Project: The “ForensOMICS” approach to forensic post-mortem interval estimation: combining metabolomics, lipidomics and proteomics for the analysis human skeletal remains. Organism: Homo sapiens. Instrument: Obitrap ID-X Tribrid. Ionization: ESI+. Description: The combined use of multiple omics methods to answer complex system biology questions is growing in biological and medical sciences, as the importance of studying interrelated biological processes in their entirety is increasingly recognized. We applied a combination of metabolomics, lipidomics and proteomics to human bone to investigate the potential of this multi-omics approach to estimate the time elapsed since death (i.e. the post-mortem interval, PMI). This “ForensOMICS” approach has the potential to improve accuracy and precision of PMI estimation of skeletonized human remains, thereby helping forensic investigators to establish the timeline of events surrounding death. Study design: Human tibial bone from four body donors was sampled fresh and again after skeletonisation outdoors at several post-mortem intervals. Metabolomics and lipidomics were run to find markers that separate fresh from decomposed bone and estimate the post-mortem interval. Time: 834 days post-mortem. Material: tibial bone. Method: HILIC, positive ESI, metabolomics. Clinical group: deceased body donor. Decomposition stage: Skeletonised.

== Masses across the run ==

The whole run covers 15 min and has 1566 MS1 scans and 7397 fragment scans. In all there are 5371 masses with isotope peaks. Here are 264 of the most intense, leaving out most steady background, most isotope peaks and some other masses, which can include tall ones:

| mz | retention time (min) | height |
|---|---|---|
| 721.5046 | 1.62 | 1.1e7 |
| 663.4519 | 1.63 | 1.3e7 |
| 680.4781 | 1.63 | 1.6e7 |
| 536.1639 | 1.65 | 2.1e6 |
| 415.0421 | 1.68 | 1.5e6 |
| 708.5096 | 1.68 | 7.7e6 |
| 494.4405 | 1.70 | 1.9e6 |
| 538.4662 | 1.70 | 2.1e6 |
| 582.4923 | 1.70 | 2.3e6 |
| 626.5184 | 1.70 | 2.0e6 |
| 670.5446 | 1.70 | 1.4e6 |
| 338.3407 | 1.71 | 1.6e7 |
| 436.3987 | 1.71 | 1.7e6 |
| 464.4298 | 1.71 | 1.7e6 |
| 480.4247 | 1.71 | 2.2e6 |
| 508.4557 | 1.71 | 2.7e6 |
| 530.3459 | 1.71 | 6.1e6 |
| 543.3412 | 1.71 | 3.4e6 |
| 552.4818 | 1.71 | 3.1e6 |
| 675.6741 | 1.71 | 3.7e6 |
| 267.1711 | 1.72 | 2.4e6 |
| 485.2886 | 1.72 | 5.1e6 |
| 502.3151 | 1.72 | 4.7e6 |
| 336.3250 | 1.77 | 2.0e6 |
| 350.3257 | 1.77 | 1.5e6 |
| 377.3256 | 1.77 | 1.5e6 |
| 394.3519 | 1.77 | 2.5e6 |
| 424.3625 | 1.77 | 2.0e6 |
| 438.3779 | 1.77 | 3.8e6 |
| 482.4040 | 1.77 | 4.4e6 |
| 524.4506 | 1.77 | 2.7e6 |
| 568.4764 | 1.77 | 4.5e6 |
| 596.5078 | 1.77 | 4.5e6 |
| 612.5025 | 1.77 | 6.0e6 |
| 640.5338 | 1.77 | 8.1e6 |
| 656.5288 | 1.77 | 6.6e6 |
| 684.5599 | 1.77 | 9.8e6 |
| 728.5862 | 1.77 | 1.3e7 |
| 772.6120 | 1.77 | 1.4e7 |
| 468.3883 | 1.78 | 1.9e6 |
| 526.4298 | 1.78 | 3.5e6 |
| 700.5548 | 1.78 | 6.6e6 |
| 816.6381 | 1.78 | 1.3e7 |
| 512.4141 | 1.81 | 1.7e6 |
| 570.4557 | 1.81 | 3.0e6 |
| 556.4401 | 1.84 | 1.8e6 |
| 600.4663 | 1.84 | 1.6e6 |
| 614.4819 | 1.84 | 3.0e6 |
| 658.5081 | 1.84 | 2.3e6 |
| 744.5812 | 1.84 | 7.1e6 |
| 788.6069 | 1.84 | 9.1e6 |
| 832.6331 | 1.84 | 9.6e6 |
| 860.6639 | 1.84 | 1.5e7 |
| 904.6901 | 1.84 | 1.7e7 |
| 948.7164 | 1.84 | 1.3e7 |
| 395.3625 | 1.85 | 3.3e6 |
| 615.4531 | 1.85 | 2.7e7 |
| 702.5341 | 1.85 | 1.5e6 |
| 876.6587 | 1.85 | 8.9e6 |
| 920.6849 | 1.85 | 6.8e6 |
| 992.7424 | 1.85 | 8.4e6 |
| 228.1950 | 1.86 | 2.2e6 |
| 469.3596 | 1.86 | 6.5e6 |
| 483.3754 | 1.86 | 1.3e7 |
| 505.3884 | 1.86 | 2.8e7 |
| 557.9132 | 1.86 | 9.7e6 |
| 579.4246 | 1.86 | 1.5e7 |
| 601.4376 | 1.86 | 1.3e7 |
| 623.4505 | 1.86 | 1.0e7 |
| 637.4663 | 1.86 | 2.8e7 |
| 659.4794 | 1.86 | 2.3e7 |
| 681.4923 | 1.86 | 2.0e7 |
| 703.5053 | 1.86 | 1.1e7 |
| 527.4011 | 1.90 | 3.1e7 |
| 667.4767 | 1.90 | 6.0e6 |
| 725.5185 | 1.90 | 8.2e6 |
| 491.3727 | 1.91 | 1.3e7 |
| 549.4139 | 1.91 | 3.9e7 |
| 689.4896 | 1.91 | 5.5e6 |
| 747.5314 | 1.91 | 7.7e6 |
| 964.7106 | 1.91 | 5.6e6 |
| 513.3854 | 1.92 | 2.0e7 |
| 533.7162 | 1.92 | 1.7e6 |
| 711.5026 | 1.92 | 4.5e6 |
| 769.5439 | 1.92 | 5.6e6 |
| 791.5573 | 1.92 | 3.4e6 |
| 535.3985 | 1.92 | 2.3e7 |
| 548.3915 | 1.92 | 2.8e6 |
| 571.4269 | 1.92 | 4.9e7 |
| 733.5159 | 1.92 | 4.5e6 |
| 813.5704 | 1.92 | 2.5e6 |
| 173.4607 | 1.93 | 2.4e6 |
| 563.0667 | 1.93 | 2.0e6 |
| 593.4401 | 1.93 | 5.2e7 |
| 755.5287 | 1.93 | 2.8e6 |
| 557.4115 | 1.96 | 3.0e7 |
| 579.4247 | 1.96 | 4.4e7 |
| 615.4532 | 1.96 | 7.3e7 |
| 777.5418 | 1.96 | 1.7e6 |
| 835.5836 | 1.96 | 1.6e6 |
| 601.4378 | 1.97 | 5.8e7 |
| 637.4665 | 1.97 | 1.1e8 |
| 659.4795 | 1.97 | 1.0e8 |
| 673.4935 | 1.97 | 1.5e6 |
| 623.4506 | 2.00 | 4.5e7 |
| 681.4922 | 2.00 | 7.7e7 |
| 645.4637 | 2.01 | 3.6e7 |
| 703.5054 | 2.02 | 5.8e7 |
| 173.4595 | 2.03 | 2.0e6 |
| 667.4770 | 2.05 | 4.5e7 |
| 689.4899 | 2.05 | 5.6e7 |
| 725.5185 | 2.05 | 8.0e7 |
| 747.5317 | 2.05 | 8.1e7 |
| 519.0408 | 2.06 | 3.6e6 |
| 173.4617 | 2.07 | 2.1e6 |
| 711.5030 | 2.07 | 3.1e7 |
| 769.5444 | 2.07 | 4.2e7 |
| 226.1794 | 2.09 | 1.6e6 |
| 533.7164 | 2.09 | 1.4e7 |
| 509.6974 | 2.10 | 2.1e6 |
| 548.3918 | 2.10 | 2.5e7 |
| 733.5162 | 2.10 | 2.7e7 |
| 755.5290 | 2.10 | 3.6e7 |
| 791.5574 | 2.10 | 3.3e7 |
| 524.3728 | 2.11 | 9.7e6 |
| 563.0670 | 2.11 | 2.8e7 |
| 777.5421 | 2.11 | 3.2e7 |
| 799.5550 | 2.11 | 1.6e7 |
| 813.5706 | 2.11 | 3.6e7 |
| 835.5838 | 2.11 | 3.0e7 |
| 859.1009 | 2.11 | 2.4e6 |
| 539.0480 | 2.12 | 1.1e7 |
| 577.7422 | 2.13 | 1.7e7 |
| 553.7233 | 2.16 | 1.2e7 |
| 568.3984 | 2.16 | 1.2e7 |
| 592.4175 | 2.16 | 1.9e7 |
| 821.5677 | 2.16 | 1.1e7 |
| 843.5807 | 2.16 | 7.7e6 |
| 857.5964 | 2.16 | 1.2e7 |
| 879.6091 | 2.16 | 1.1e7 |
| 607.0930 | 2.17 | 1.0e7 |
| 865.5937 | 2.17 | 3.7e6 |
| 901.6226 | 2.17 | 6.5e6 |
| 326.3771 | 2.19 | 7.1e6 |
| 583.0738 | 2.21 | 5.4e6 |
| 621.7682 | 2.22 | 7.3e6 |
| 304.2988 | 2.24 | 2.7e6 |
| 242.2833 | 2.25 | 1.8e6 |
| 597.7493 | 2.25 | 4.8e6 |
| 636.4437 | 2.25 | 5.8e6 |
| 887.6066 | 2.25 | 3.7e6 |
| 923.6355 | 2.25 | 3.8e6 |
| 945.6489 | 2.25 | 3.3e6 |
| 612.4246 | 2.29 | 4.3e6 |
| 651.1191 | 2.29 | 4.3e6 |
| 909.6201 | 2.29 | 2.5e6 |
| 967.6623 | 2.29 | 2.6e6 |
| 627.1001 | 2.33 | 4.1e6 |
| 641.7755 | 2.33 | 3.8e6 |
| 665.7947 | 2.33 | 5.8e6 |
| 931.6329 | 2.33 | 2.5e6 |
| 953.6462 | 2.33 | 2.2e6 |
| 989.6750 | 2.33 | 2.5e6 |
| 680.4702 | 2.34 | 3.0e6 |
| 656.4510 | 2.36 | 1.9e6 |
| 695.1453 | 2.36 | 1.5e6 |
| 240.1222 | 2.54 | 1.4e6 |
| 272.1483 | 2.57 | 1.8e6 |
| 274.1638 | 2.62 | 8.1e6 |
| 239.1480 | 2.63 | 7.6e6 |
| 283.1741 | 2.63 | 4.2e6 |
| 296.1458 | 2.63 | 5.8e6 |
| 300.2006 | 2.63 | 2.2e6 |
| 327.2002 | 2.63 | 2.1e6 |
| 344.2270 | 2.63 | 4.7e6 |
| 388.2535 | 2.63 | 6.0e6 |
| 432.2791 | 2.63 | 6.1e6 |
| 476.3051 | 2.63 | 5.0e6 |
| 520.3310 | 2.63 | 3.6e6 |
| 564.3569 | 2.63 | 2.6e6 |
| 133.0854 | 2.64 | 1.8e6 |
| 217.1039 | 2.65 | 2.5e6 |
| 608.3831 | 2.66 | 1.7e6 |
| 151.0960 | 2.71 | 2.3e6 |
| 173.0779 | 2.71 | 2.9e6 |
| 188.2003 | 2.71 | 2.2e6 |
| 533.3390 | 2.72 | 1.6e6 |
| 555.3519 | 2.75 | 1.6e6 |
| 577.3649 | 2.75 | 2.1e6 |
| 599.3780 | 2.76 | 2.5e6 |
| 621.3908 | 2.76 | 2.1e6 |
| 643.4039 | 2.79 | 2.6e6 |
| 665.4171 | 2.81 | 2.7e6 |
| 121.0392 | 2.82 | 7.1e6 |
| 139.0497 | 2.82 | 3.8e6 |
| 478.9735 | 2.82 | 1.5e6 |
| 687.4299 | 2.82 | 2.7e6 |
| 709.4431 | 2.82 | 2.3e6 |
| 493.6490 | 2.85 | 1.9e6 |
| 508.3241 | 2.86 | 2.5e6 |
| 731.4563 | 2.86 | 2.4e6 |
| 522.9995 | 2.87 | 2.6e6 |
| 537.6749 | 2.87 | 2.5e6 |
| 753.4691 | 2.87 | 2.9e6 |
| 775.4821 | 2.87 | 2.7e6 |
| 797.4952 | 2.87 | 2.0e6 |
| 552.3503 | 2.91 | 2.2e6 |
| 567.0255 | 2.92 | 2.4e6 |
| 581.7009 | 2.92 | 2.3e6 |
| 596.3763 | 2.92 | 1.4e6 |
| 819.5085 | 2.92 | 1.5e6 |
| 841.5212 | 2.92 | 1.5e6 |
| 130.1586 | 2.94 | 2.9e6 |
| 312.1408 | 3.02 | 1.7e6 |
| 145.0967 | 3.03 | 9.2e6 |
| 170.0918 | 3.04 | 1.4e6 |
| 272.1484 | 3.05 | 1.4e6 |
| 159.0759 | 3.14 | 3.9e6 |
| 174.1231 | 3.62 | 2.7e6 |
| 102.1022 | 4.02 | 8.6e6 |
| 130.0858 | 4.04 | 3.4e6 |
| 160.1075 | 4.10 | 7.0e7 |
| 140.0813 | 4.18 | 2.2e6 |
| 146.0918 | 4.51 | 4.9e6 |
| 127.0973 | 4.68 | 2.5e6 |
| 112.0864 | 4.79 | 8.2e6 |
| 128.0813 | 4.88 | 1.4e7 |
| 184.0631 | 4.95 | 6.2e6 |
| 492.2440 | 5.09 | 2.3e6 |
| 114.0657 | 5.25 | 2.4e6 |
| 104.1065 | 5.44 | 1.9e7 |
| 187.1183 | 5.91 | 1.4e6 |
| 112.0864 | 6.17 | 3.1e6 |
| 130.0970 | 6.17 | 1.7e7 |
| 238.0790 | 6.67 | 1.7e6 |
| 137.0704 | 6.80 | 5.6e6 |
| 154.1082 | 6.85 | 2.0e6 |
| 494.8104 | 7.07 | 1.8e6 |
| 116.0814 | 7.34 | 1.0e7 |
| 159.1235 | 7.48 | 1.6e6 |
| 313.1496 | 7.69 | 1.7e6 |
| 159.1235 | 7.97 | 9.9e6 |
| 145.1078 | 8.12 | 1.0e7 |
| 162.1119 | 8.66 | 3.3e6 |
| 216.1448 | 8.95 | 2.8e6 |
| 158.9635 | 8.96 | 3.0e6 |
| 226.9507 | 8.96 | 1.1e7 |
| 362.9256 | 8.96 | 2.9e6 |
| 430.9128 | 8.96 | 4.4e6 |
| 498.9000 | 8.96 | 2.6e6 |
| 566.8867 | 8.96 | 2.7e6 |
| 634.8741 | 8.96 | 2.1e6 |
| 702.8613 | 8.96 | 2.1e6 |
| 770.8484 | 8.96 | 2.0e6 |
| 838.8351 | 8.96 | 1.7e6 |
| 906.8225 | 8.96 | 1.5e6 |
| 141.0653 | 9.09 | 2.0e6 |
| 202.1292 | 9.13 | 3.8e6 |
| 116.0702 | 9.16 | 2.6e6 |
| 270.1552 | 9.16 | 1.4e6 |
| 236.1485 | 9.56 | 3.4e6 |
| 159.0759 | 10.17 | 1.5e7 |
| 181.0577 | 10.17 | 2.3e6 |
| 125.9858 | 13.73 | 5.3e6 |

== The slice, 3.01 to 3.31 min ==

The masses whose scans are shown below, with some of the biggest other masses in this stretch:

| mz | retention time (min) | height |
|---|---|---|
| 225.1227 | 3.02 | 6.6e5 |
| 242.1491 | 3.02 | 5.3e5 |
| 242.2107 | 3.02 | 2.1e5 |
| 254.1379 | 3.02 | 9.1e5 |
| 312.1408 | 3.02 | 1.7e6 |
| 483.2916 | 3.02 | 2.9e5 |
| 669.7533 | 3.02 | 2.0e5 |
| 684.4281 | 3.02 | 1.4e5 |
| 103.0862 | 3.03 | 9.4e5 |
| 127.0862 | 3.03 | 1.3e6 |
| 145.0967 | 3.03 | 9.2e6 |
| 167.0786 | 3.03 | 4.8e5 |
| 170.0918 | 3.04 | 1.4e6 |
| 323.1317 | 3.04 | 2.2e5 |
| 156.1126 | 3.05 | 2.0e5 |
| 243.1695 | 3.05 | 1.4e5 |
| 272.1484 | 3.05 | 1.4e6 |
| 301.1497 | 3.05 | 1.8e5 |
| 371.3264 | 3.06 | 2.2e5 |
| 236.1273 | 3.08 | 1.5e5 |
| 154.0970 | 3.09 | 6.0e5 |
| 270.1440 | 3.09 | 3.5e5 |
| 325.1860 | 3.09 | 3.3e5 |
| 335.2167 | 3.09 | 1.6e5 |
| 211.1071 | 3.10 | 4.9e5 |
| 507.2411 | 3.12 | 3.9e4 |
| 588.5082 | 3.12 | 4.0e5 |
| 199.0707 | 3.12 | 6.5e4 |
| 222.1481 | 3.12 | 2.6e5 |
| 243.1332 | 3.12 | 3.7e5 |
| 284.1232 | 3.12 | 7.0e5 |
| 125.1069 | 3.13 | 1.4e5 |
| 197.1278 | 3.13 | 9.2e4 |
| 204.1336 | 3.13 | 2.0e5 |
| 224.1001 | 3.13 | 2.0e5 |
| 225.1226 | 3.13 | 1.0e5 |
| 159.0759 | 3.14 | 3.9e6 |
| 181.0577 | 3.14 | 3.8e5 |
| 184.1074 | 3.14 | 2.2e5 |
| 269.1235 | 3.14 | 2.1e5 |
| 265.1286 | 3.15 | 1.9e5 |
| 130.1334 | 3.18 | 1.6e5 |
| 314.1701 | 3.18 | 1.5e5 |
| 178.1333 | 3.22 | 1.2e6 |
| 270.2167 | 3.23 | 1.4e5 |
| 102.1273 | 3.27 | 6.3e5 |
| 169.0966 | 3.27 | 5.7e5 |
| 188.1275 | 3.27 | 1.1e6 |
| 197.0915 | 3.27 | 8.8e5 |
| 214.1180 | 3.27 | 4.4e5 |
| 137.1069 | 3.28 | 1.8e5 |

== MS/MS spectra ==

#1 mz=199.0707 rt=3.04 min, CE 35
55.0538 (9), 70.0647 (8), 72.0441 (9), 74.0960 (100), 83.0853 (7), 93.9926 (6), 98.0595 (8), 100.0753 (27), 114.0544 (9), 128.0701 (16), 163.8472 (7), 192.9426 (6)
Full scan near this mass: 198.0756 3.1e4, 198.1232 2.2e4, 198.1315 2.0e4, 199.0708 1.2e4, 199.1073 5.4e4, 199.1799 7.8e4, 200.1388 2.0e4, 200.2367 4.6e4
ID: The ion is C8H11N2O4+. A better scan would help confirm this. Much of the strong signal is not assigned to this ion. The spectrum may be mixed.

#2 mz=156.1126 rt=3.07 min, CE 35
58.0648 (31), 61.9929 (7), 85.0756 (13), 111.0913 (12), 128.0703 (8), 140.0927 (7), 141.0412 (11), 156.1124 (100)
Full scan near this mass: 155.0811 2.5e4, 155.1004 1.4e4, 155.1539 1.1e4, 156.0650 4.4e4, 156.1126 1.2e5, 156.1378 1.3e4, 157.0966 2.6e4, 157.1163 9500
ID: The ion is C7H14N3O+.
Peak assignments: 156.1124 precursor; 111.0913 C6H11N2+ (loss of CH3NO); 85.0756 C4H9N2+ (loss of C3H5NO); 58.0648 C3H8N+ (loss of C4H6N2O)

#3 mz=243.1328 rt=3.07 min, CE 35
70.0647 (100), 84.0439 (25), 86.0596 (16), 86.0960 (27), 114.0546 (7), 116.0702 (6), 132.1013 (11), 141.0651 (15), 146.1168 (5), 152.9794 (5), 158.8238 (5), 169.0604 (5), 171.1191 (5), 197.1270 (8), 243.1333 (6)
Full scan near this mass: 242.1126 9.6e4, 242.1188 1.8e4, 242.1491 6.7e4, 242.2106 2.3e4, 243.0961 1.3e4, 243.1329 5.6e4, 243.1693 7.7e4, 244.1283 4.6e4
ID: C11H19N2O4+; most likely C11H18N2O4 as [M+H]+. No structure assigned. Class: Carboxylic acids and derivatives.
Peak assignments: 243.1333 precursor; 197.1270 C10H17N2O2+ (loss of CH2O2); 169.0604 C7H9N2O3+ (loss of C4H10O); 146.1168 C7H16NO2+ (loss of C4H3NO2); 141.0651 C6H9N2O2+; 132.1013 C6H14NO2+; 116.0702 C5H10NO2+; 114.0546 C5H8NO2+; 86.0960 C5H12N+; 86.0596 C4H8NO+; 84.0439 C4H6NO+; 70.0647 C4H8N+

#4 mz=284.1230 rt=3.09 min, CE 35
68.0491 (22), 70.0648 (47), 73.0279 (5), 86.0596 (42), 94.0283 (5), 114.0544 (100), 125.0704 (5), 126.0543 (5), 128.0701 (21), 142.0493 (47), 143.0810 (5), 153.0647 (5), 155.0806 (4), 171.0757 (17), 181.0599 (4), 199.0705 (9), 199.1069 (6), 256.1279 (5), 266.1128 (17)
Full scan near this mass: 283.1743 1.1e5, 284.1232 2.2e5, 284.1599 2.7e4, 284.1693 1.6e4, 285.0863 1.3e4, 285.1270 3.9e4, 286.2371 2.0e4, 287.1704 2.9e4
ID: C12H18N3O5+; most likely C12H17N3O5 as [M+H]+. No structure assigned. Class: Carboxylic acids and derivatives.
Ranked candidates for C12H17N3O5 [M+H]+: O=CN1CC(O)CC1C(=O)NCC(=O)N1CCCC1=O (in silico) (0.08); O=C1NCC(=O)N2CC(O)CC2C(=O)N2CC(O)CC12 (in silico) (0.03); something else (0.89)
Peak assignments: 266.1128 C12H16N3O4+ (loss of H2O); 256.1279 C11H18N3O4+ (loss of CO); 199.1069 C9H15N2O3+ (loss of C3H3NO2); 199.0705 C8H11N2O4+ (loss of C4H7NO); 181.0599 C8H9N2O3+; 171.0757 C7H11N2O3+; 155.0806 C7H11N2O2+; 153.0647 C7H9N2O2+; 143.0810 C6H11N2O2+; 142.0493 C6H8NO3+; 128.0701 C6H10NO2+; 126.0543 C6H8NO2+; 125.0704 C6H9N2O+; 114.0544 C5H8NO2+; 94.0283 C5H4NO+; 86.0596 C4H8NO+; 73.0279 C3H5O2+; 70.0648 C4H8N+; 68.0491 C4H6N+

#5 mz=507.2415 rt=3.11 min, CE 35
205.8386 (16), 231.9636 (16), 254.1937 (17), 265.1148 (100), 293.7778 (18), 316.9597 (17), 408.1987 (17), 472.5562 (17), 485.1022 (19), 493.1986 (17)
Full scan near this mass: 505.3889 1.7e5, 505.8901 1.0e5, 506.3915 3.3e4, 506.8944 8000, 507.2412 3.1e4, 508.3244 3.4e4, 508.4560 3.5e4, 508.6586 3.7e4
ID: Elutes with scan 3, and together they fit one molecule, C11H18N2O4, as [M+H]+ there and [2M+Na]+ here. So this ion is probably C22H36N4NaO8+.

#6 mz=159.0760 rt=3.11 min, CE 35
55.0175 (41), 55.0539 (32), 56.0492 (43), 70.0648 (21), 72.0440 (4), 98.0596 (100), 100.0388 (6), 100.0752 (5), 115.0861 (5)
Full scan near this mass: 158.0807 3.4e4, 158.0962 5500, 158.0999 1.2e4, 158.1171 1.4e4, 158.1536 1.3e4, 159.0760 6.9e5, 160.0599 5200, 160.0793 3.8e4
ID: The ion is C6H11N2O3+.
Ranked candidates for C6H10N2O3 [M+H]+: (5-oxopyrrolidin-2-yl)methylcarbamic acid, O=C(O)NCC1CCC(=O)N1 (0.08); 3-(2-oxo-1,3-oxazolidin-5-yl)propanamide, NC(=O)CCC1CNC(=O)O1 (0.05); (6-oxopiperidin-3-yl)carbamic acid, O=C(O)NC1CCC(=O)NC1 (0.03); something else (0.84)
Peak assignments: 115.0861 C5H11N2O+ (loss of CO2); 100.0752 C5H10NO+ (loss of CHNO2); 100.0388 C4H6NO2+ (loss of C2H5NO); 98.0596 C5H8NO+ (loss of CH3NO2); 72.0440 C3H6NO+ (loss of C3H5NO2); 70.0648 C4H8N+ (loss of C2H3NO3); 56.0492 C3H6N+; 55.0539 C4H7+; 55.0175 C3H3O+

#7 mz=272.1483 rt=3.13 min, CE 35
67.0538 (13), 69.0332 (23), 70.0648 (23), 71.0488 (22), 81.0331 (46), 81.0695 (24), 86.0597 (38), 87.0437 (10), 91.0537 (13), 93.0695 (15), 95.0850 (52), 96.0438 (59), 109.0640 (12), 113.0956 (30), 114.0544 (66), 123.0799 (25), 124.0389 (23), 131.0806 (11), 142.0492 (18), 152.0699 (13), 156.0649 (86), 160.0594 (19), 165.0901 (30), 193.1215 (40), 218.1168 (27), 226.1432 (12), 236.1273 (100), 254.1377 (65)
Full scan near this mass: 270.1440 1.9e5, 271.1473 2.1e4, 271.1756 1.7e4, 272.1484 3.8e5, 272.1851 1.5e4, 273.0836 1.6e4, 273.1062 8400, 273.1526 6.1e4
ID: C13H22NO5+; most likely C13H21NO5 as [M+H]+. No structure assigned.
Peak assignments: 254.1377 C13H20NO4+ (loss of H2O); 236.1273 C13H18NO3+ (loss of 2 H2O); 226.1432 C12H20NO3+ (loss of CH2O2); 218.1168 C13H16NO2+ (loss of 3 H2O); 193.1215 C12H17O2+ (loss of CH5NO3); 165.0901 C10H13O2+; 160.0594 C6H10NO4+; 156.0649 C7H10NO3+; 152.0699 C8H10NO2+; 142.0492 C6H8NO3+; 124.0389 C6H6NO2+; 123.0799 C8H11O+; 114.0544 C5H8NO2+; 113.0956 C7H13O+; 109.0640 C7H9O+; 96.0438 C5H6NO+; 95.0850 C7H11+; 93.0695 C7H9+; 91.0537 C7H7+; 87.0437 C4H7O2+; 86.0597 C4H8NO+; 81.0695 C6H9+; 81.0331 C5H5O+; 71.0488 C4H7O+; 70.0648 C4H8N+; 69.0332 C4H5O+; 67.0538 C5H7+

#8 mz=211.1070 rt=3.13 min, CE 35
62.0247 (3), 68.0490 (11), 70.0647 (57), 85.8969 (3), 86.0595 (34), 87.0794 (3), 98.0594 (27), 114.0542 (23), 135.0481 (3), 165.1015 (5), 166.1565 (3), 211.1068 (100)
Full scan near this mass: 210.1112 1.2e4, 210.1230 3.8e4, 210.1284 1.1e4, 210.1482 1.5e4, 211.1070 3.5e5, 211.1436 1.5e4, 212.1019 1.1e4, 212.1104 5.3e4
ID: [M+H]+ of C10H14N2O3; a weak lead is Cyclic-Pro-hyp, O=C1C2CC(O)CN2C(=O)C2CCCN12 or something close to it. Class: Carboxylic acids and derivatives.
Peak assignments: 211.1068 precursor; 165.1015 C9H13N2O+ (loss of CH2O2); 114.0542 C5H8NO2+ (loss of C5H7NO); 98.0594 C5H8NO+; 87.0794 C5H11O+; 86.0595 C4H8NO+; 70.0647 C4H8N+; 68.0490 C4H6N+

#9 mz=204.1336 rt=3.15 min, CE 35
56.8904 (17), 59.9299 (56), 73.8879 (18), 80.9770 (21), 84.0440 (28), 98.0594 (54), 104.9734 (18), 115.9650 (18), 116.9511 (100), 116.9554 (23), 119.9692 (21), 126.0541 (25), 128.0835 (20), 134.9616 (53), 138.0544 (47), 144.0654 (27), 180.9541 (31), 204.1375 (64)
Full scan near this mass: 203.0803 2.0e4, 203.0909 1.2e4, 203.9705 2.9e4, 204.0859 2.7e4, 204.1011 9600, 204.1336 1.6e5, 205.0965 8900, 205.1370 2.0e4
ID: Formula: undetermined. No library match.

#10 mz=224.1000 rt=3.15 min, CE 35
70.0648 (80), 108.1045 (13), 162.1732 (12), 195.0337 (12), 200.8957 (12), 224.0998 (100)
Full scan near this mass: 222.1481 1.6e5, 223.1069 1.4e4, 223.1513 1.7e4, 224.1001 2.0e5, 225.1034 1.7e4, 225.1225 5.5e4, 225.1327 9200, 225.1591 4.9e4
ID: Best ion formula, uncertain: C8H15N3NaO3+. This ion alone may not settle the call.
Peak assignments: 224.0998 precursor; 70.0648 C4H8N+

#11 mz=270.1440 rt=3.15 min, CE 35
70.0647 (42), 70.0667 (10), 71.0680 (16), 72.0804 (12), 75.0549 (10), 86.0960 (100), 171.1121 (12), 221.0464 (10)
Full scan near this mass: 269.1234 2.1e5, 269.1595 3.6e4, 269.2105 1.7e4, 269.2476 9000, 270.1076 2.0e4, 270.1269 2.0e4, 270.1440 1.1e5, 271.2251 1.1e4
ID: Best ion formula, uncertain: C12H20N3O4+.
Peak assignments: 171.1121 C8H15N2O2+ (loss of C4H5NO2); 86.0960 C5H12N+; 75.0549 C2H7N2O+; 72.0804 C4H10N+; 70.0647 C4H8N+

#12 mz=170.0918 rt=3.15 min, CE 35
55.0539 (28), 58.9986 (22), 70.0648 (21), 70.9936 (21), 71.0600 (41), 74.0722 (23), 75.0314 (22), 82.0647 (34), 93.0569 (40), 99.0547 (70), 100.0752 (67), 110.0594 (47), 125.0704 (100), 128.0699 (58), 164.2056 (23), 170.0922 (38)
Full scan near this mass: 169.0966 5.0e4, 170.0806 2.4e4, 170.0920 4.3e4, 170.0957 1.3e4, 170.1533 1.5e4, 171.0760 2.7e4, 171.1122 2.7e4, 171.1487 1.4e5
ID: The ion is C7H12N3O2+.
Peak assignments: 170.0922 precursor; 128.0699 C6H10NO2+ (loss of CH2N2); 125.0704 C6H9N2O+ (loss of CH3NO); 110.0594 C6H8NO+ (loss of CH4N2O); 100.0752 C5H10NO+ (loss of C2H2N2O); 99.0547 C4H7N2O+ (loss of C3H5NO); 93.0569 C6H7N+•; 82.0647 C5H8N+ (loss of C2H4N2O2); 71.0600 C3H7N2+ (loss of C4H5NO2); 70.0648 C4H8N+; 55.0539 C4H7+

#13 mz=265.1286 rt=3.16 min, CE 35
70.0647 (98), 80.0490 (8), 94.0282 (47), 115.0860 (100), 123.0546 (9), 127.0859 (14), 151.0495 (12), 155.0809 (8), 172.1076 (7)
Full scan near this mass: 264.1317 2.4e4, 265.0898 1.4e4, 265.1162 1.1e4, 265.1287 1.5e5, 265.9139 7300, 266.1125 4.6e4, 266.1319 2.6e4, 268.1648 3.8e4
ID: C12H17N4O3+; most likely C12H16N4O3 as [M+H]+. No structure assigned. Class: Carboxylic acids and derivatives.
Peak assignments: 172.1076 C7H14N3O2+ (loss of C5H3NO); 155.0809 C7H11N2O2+; 151.0495 C7H7N2O2+; 127.0859 C6H11N2O+; 123.0546 C6H7N2O+; 115.0860 C5H11N2O+; 94.0282 C5H4NO+; 80.0490 C5H6N+; 70.0647 C4H8N+

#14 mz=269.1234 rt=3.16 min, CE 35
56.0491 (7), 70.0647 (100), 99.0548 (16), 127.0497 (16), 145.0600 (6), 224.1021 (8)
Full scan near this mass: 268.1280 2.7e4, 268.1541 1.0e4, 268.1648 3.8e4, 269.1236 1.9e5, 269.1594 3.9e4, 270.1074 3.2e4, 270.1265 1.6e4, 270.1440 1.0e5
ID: C11H17N4O4+; most likely C11H16N4O4 as [M+H]+. No structure assigned. Class: Carboxylic acids and derivatives.
Ranked candidates for C11H16N4O4 [M+H]+: CN1CC(=O)N(CC(=O)N2CCCC2C(N)=O)C1=O (in silico) (0.16); something else (0.84)
Peak assignments: 224.1021 C10H14N3O3+ (loss of CH3NO); 145.0600 C5H9N2O3+; 127.0497 C5H7N2O2+; 99.0548 C4H7N2O+; 70.0647 C4H8N+; 56.0491 C3H6N+

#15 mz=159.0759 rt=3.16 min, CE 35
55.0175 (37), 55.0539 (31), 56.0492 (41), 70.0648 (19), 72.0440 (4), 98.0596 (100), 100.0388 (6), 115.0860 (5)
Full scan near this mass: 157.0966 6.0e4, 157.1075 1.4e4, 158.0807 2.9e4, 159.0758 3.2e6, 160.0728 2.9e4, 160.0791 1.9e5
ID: The ion is C6H11N2O3+.
Ranked candidates for C6H10N2O3 [M+H]+: (5-oxopyrrolidin-2-yl)methylcarbamic acid, O=C(O)NCC1CCC(=O)N1 (0.08); 3-(2-oxo-1,3-oxazolidin-5-yl)propanamide, NC(=O)CCC1CNC(=O)O1 (0.05); (6-oxopiperidin-3-yl)carbamic acid, O=C(O)NC1CCC(=O)NC1 (0.03); something else (0.84)
Peak assignments: 115.0860 C5H11N2O+ (loss of CO2); 100.0388 C4H6NO2+ (loss of C2H5NO); 98.0596 C5H8NO+ (loss of CH3NO2); 72.0440 C3H6NO+ (loss of C3H5NO2); 70.0648 C4H8N+ (loss of C2H3NO3); 56.0492 C3H6N+; 55.0539 C4H7+; 55.0175 C3H3O+

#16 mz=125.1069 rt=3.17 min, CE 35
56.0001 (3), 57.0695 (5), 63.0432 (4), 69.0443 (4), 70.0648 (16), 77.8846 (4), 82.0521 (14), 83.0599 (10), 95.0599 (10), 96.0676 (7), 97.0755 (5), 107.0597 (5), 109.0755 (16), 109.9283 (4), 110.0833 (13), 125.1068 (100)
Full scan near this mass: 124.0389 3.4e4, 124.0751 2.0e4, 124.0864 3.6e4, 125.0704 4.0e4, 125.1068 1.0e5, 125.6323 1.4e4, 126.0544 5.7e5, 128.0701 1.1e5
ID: The ion is C7H13N2+.
Peak assignments: 125.1068 precursor; 109.0755 C6H9N2+ (loss of CH4); 97.0755 C5H9N2+ (loss of C2H4); 95.0599 C5H7N2+ (loss of C2H6); 83.0599 C4H7N2+ (loss of C3H6); 70.0648 C4H8N+ (loss of C3H5N); 69.0443 C3H5N2+ (loss of C4H8); 57.0695 C4H9+ (loss of C3H4N2)

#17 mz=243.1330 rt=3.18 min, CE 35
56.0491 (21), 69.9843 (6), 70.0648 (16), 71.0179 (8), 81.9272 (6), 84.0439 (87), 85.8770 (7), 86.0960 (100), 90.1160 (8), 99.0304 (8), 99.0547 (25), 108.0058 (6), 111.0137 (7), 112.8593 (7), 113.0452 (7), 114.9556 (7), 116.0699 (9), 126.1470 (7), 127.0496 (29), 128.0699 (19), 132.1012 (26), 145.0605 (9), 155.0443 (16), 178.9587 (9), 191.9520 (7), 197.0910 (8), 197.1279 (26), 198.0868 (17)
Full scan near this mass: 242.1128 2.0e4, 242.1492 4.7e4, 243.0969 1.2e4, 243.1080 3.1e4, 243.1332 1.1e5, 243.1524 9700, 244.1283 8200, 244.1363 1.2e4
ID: C11H19N2O4+; most likely C11H18N2O4 as [M+H]+. No structure assigned.
Ranked candidates for C11H18N2O4 [M+H]+: CC(C)CC1NC(=O)C(CCC(=O)O)NC1=O (0.06); Pyroglutamylleucine, CC(C)CC(NC(=O)C1CCC(=O)N1)C(=O)O (0.05); something else (0.89)
Peak assignments: 198.0868 C10H14O4+•; 197.1279 C10H17N2O2+ (loss of CH2O2); 197.0910 C9H13N2O3+ (loss of C2H6O); 155.0443 C6H7N2O3+ (loss of C5H12O); 145.0605 C5H9N2O3+ (loss of C6H10O); 132.1012 C6H14NO2+; 128.0699 C6H10NO2+; 127.0496 C5H7N2O2+; 116.0699 C5H10NO2+; 99.0547 C4H7N2O+; 86.0960 C5H12N+; 84.0439 C4H6NO+; 70.0648 C4H8N+; 56.0491 C3H6N+

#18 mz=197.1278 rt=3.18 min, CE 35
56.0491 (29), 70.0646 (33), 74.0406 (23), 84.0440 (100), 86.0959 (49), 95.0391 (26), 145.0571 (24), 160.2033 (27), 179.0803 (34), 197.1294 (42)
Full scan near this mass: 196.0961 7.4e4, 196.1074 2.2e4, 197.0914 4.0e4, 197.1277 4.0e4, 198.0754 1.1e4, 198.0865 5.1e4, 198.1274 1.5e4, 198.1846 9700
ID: Tentatively Fasoracetam, O=C1CCC(C(=O)N2CCCCC2)N1 (C10H16N2O2, [M+H]+).
Ranked candidates: Fasoracetam, O=C1CCC(C(=O)N2CCCCC2)N1 as [M+H]+ (0.65); 4-amino-5-oxo-5-piperidin-1-ylpentanoic acid, NC(CCC(=O)O)C(=O)N1CCCCC1 as [M+H-H2O]+ (0.14); something else (0.21)
Peak assignments: 197.1294 precursor; 86.0959 C5H12N+; 84.0440 C4H6NO+; 70.0646 C4H8N+; 56.0491 C3H6N+

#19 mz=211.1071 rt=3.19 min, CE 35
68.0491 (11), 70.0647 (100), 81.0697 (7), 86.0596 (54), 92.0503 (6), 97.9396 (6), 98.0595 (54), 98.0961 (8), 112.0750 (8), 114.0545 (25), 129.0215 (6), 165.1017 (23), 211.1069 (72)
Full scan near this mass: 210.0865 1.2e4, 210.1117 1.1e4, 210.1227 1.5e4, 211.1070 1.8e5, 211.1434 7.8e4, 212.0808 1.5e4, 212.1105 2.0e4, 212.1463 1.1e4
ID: [M+H]+ of C10H14N2O3; a weak lead is Cyclic-Pro-hyp, O=C1C2CC(O)CN2C(=O)C2CCCN12 or something close to it. Class: Carboxylic acids and derivatives.
Peak assignments: 211.1069 precursor; 165.1017 C9H13N2O+ (loss of CH2O2); 114.0545 C5H8NO2+ (loss of C5H7NO); 112.0750 C6H10NO+ (loss of C4H5NO2); 98.0961 C6H12N+; 98.0595 C5H8NO+; 86.0596 C4H8NO+; 81.0697 C6H9+; 70.0647 C4H8N+; 68.0491 C4H6N+

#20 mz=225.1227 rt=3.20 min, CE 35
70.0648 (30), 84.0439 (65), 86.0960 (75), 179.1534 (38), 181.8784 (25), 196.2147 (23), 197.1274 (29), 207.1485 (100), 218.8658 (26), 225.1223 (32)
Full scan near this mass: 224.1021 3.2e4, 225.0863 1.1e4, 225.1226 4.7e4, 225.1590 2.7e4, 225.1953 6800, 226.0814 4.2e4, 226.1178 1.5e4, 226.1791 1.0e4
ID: Best ion formula, uncertain: C11H17N2O3+. The spectrum may be mixed.

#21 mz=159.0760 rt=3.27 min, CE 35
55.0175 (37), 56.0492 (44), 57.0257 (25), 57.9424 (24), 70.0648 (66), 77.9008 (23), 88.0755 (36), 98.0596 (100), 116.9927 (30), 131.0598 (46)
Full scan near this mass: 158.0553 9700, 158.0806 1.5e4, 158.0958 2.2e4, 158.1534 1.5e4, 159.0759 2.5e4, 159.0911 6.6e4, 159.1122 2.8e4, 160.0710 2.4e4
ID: Formula: undetermined. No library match. The spectrum may be mixed.

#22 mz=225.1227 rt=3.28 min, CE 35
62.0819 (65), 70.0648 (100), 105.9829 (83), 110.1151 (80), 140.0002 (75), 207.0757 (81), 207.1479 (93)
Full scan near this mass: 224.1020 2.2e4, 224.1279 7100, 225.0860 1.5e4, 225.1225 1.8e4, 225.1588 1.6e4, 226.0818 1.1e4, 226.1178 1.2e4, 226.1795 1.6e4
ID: Best ion formula, uncertain: C11H17N2O3+. Much of the strong signal is not assigned to this ion. The spectrum may be mixed.

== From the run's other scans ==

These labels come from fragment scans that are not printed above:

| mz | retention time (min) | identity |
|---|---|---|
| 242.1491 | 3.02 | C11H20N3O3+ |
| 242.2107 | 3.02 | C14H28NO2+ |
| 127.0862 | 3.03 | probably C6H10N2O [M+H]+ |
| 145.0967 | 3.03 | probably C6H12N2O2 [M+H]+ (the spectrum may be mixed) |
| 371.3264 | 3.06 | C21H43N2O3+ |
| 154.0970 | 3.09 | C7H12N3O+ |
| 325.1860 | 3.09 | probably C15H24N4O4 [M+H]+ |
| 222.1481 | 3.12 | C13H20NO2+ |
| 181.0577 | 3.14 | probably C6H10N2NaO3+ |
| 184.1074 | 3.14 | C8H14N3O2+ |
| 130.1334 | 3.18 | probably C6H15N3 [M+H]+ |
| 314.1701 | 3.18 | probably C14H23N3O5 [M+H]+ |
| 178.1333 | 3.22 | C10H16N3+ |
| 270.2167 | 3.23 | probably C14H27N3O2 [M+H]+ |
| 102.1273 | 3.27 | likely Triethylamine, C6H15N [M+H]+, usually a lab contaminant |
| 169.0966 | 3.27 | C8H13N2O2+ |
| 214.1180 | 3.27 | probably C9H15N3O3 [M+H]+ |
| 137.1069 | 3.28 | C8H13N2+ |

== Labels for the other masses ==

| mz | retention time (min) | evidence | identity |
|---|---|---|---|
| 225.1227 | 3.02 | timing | probably [M+H-NH3]+ of the molecule that gives 242.1491 (C11H19N3O3) |
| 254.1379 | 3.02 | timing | probably [M+H-H2O]+ of the molecule that gives 272.1484 (C13H21NO5) |
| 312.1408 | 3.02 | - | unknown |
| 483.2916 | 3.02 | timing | probably [2M+H]+ of the molecule that gives 242.1491 (C11H19N3O3) |
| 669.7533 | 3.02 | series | likely a PEG-type polymer or detergent, one of a series with steps of C2H4O |
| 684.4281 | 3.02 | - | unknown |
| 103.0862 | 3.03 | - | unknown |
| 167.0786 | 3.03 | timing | probably [M+Na]+ of the molecule that gives 145.0967 (C6H12N2O2) |
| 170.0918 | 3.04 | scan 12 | C7H12N3O2+ |
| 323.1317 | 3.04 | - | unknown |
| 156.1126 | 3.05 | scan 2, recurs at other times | C7H14N3O+ (perhaps background, or a peak's tail) |
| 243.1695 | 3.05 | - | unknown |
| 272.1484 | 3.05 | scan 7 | probably C13H21NO5 [M+H]+ |
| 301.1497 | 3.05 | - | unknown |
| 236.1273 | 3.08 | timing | probably [M+H-2H2O]+ of the molecule that gives 272.1484 (C13H21NO5) |
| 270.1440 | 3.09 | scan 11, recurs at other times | tentatively C12H20N3O4+ (perhaps background, or a peak's tail) |
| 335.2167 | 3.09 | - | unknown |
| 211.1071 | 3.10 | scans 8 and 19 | tentatively Cyclic-Pro-hyp or an isomer, C10H14N2O3 [M+H]+ |
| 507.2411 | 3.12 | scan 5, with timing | probably [2M+Na]+ of the molecule that gives 243.1332 (C11H18N2O4) |
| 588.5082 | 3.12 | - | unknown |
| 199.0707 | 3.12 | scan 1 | probably C8H11N2O4+ (the spectrum may be mixed) |
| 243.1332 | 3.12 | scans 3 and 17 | probably C11H18N2O4 [M+H]+ |
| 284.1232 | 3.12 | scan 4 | probably C12H17N3O5 [M+H]+ |
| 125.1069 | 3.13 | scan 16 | C7H13N2+ |
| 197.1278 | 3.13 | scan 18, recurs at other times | tentatively Fasoracetam, C10H16N2O2 [M+H]+ (perhaps background, or a peak's tail) |
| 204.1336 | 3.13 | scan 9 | unknown |
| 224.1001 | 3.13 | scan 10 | tentatively C8H15N3NaO3+ |
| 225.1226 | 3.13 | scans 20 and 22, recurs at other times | tentatively C11H17N2O3+ (the spectrum may be mixed) (perhaps background, or a peak's tail) |
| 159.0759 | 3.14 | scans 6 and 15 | C6H11N2O3+ |
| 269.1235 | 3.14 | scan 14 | probably C11H16N4O4 [M+H]+ |
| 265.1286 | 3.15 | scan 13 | probably C12H16N4O3 [M+H]+ |
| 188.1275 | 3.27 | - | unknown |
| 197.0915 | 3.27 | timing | probably [M+H-NH3]+ of the molecule that gives 214.1180 (C9H15N3O3) |

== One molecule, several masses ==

- At 3.02 min, 3 masses probably come from one molecule, C11H19N3O3: 242.1491 [M+H]+, 483.2916 [2M+H]+ and 225.1227 [M+H-NH3]+.
- At 3.03 min, 2 masses probably come from one molecule, C6H12N2O2: 145.0967 [M+H]+ and 167.0786 [M+Na]+.
- At 3.05 min, 3 masses probably come from one molecule, C13H21NO5: 272.1484 [M+H]+, 254.1379 [M+H-H2O]+ and 236.1273 [M+H-2H2O]+.
- At 3.12 min, 2 masses probably come from one molecule, C11H18N2O4: 243.1332 [M+H]+ and 507.2411 [2M+Na]+.
- At 3.27 min, 2 masses probably come from one molecule, C9H15N3O3: 214.1180 [M+H]+ and 197.0915 [M+H-NH3]+.